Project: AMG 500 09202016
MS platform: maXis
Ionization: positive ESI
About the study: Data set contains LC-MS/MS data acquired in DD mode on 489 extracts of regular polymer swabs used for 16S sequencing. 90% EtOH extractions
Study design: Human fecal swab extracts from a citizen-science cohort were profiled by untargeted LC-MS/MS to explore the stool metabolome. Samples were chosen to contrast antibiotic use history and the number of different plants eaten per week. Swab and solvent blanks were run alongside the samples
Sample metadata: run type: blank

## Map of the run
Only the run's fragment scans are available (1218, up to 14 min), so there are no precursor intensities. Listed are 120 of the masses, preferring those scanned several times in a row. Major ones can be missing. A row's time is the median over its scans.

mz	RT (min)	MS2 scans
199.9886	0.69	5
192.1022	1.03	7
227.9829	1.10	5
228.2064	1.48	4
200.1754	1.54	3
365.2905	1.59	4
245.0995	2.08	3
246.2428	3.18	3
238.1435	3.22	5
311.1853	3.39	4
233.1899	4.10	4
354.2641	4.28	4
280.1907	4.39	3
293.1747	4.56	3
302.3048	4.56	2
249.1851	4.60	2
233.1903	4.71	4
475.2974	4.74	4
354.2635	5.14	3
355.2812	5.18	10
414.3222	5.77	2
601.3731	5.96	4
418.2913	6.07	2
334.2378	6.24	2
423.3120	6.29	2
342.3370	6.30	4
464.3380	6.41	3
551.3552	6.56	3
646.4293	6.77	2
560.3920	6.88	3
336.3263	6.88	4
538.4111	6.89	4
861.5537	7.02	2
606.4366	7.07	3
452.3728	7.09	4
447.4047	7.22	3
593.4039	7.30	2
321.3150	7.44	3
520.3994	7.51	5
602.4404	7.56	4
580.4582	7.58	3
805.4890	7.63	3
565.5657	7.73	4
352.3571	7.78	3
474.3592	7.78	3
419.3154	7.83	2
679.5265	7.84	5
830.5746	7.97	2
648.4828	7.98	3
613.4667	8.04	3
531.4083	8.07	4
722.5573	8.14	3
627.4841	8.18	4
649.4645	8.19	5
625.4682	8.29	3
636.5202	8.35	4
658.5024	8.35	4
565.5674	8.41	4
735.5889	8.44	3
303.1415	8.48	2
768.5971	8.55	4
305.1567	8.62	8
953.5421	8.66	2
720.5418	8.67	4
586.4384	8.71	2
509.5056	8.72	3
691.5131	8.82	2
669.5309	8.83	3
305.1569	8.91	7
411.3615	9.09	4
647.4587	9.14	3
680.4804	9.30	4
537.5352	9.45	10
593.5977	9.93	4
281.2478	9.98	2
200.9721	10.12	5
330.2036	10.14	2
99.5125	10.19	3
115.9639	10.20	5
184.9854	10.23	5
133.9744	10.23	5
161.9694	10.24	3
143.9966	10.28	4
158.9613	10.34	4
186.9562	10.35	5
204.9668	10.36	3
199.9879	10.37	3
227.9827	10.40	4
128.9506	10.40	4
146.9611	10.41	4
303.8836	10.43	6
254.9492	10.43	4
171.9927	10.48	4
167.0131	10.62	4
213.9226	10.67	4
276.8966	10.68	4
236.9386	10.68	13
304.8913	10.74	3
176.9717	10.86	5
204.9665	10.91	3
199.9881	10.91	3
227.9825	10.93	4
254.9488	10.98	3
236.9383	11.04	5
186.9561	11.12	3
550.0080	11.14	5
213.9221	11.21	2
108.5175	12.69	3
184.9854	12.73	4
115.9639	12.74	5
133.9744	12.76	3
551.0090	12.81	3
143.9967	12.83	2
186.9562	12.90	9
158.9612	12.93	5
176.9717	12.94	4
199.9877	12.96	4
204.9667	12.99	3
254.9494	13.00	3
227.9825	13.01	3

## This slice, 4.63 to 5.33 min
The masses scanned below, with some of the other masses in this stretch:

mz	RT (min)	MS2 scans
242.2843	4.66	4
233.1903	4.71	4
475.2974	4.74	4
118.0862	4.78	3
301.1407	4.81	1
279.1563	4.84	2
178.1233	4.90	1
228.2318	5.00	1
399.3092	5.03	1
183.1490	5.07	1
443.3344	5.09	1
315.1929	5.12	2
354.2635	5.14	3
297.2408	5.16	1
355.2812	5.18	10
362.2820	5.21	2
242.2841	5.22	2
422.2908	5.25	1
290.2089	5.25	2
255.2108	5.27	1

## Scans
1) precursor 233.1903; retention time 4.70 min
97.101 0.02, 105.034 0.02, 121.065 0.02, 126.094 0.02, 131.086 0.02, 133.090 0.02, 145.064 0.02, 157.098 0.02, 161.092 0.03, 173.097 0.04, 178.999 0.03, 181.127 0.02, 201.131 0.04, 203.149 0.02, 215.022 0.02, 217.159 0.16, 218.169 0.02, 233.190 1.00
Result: Ion C16H25O+, likely [M+H]+ of C16H24O; structure open.

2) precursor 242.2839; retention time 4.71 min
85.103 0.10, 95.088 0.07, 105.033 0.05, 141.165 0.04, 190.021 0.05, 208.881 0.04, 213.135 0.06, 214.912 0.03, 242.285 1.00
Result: Composition C16H36N+; not identified further.

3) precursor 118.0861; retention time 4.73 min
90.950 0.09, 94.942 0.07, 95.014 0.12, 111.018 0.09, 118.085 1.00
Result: Composition C5H12NO2+; not identified further.

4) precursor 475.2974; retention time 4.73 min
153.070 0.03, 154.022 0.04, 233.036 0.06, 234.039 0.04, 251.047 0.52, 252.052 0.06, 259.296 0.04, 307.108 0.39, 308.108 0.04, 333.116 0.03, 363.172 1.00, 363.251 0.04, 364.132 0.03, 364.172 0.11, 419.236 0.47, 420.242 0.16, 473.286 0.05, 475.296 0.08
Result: Ion C28H44O4P+, likely [M+H]+ of C28H43O4P; structure open. Confidence 0.87. Class: Organic phosphoric acids and derivatives.
Annotated peaks:
- 475.296 = precursor
- 419.236 = C24H36O4P+ (C4H8 lost)
- 363.172 = C20H28O4P+ (C8H16 lost)
- 307.108 = C16H20O4P+ (C12H24 lost)
- 233.036 = C12H10O3P+

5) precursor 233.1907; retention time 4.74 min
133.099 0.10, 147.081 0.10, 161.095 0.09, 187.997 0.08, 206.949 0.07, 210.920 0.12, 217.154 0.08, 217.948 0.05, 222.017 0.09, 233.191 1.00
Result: Composition C16H25O+; not identified further. A better scan would help confirm this.

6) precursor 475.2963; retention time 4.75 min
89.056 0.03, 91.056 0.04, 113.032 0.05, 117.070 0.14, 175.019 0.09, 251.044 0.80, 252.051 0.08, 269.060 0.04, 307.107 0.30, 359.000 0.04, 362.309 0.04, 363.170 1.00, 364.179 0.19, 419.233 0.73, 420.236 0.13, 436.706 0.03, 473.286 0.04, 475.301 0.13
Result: Ion C28H44O4P+, likely [M+H]+ of C28H43O4P; structure open. Confidence 0.87. Class: Organic phosphoric acids and derivatives.
Annotated peaks:
- 475.301 = precursor
- 419.233 = C24H36O4P+ (C4H8 lost)
- 364.179 = C20H29O4P+•
- 363.170 = C20H28O4P+ (C8H16 lost)
- 307.107 = C16H20O4P+ (C12H24 lost)
- 117.070 = C9H9+

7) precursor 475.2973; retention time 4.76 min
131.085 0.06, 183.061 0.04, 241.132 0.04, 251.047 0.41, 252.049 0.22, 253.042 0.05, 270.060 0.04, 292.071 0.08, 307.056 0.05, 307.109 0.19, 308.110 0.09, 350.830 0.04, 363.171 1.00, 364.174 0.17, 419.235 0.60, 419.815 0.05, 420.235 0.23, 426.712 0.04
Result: Ion C28H44O4P+, likely [M+H]+ of C28H43O4P; structure open. Confidence 0.84. Class: Organic phosphoric acids and derivatives. A better scan would help confirm this.
Annotated peaks:
- 419.235 = C24H36O4P+ (C4H8 lost)
- 363.171 = C20H28O4P+ (C8H16 lost)
- 307.109 = C16H20O4P+ (C12H24 lost)
- 131.085 = C10H11+

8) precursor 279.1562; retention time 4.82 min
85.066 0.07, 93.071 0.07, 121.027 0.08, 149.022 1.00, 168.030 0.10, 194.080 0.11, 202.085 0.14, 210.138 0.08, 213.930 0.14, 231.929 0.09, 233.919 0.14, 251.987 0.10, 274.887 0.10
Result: Tentative composition C14H24NaO4+. A better scan would help confirm this.

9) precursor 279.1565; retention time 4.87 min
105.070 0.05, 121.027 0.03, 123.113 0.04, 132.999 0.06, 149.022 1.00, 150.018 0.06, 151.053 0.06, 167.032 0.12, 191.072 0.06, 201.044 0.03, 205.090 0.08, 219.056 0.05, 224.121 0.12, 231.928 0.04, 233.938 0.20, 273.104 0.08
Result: Tentative composition C14H24NaO4+.

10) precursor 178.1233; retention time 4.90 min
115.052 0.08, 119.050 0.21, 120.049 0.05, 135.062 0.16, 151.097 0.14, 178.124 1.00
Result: Tentative composition C11H16NO+. A better scan would help confirm this.

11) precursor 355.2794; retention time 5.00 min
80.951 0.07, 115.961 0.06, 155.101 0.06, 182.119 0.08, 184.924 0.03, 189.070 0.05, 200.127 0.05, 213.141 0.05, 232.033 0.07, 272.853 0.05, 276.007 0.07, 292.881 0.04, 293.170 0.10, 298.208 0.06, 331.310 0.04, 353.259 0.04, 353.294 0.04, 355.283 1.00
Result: Tentative composition C19H40NaO4+. This ion alone may not settle the call.

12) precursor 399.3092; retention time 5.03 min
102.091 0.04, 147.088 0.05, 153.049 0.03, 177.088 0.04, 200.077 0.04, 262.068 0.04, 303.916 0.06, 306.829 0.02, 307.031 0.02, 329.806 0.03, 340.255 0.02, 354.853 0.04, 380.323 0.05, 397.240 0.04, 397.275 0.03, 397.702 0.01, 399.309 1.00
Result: Composition C21H44NaO5+; not identified further. This ion alone may not settle the call.

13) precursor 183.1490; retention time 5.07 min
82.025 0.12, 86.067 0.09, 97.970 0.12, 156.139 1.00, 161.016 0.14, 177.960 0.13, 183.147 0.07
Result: Composition C10H19N2O+; not identified further. A better scan would help confirm this.

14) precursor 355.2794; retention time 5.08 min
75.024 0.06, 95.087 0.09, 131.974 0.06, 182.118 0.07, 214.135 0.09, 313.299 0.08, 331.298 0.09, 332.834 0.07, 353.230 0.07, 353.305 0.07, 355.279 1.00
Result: Tentative composition C19H40NaO4+. This ion alone may not settle the call.

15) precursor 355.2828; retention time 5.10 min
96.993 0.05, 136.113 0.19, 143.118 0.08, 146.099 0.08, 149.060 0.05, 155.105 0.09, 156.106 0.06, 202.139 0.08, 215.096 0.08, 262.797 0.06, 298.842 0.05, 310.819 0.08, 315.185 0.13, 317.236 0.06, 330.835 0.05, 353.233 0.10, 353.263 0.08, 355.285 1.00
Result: Tentative composition C21H39O4+. A better scan would help confirm this.

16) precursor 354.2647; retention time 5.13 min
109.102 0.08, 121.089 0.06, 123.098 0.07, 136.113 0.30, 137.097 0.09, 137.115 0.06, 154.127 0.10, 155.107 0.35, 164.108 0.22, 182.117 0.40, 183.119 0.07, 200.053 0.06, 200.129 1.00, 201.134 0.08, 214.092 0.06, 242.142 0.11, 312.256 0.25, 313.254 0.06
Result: Composition C20H36NO4+; not identified further. A better scan would help confirm this. Confidence 0.96.
Annotated peaks:
- 200.129 = C10H18NO3+ (C10H18O lost)
- 182.117 = C10H16NO2+ (C10H20O2 lost)
- 155.107 = C9H15O2+ (C11H21NO2 lost)
- 136.113 = C9H14N+

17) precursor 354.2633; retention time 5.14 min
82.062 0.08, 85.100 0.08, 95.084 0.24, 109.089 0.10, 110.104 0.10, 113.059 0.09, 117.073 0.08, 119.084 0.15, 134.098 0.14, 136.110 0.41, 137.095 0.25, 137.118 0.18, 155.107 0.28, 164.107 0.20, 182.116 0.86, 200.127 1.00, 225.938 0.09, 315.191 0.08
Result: Composition C20H36NO4+; not identified further. A better scan would help confirm this. Confidence 0.96.
Annotated peaks:
- 200.127 = C10H18NO3+ (C10H18O lost)
- 182.116 = C10H16NO2+ (C10H20O2 lost)
- 164.107 = C10H14NO+ (C10H22O3 lost)
- 155.107 = C9H15O2+ (C11H21NO2 lost)
- 113.059 = C6H9O2+

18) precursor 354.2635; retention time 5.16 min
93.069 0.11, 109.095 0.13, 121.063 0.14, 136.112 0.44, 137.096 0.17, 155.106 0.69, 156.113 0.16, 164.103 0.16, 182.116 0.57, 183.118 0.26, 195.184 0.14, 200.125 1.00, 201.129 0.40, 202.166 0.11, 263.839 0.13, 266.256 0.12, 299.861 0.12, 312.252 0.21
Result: Composition C20H36NO4+; not identified further.

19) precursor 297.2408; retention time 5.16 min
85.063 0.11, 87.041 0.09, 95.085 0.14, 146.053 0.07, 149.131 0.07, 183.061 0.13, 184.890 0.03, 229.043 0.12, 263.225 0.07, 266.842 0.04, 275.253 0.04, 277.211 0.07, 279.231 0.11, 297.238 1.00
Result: Neutral losses: H2O to 279.231.

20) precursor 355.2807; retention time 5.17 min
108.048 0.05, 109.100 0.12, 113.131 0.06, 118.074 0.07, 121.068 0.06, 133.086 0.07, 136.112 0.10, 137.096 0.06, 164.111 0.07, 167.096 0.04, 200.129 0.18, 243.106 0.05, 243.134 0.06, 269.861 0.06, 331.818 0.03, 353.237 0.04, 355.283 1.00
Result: Tentative composition C19H40NaO4+. This ion alone may not settle the call.

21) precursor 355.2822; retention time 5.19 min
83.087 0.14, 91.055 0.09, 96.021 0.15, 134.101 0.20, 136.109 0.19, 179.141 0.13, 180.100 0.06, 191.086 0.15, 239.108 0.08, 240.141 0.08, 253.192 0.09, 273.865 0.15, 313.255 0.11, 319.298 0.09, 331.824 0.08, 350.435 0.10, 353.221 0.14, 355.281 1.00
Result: Tentative composition C21H39O4+. A better scan would help confirm this.

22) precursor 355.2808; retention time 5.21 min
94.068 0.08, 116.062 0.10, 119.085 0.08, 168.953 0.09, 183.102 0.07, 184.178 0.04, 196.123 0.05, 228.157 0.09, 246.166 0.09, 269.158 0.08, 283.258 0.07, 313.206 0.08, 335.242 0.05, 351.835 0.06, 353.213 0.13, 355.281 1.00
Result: Tentative composition C19H40NaO4+. This ion alone may not settle the call.

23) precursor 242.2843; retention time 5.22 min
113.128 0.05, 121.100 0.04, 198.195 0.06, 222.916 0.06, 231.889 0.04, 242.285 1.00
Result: Composition C16H36N+; not identified further.

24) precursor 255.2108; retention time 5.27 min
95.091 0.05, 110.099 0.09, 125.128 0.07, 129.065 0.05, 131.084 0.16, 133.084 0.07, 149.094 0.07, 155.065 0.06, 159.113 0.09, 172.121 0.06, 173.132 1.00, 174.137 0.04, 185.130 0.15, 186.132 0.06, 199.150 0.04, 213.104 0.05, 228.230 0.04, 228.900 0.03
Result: Tentative composition C19H27+. Possibly formed in the source. Confidence 0.74.
Annotated peaks:
- 173.132 = C13H17+ (C6H10 lost)
- 131.084 = C10H11+ (C9H16 lost)

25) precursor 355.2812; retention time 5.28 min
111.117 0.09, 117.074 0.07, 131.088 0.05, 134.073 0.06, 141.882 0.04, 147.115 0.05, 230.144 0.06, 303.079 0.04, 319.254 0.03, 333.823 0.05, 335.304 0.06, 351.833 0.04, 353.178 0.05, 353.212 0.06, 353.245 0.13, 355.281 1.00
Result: Composition C19H40NaO4+; not identified further. This ion alone may not settle the call.

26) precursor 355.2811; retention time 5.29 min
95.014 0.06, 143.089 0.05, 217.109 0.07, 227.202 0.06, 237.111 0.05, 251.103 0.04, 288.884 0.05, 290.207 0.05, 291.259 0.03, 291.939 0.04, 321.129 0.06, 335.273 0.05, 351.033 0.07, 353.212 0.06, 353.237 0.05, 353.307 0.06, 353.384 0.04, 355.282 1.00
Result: Tentative composition C19H40NaO4+. This ion alone may not settle the call.

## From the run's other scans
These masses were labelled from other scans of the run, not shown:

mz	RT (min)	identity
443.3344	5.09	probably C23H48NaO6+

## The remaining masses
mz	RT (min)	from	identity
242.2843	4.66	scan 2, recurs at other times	probably C16H36N+ (perhaps background, or a peak's tail)
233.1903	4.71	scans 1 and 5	probably C16H24O [M+H]+
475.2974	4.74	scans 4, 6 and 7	probably C28H43O4P [M+H]+
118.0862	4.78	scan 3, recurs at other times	probably C5H12NO2+ (perhaps background, or a peak's tail)
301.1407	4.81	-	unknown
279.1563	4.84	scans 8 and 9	tentatively C14H24NaO4+
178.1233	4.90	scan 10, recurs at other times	tentatively C11H16NO+ (perhaps background, or a peak's tail)
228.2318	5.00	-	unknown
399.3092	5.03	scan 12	probably C21H44NaO5+
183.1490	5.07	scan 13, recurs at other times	probably C10H19N2O+ (perhaps background, or a peak's tail)
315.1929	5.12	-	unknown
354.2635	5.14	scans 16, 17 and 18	probably C20H36NO4+
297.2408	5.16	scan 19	unknown
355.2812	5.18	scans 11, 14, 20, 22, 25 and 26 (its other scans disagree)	tentatively C19H40NaO4+
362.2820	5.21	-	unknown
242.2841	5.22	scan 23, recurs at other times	probably C16H36N+ (perhaps background, or a peak's tail)
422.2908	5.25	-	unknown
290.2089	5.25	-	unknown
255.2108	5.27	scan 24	tentatively C19H27+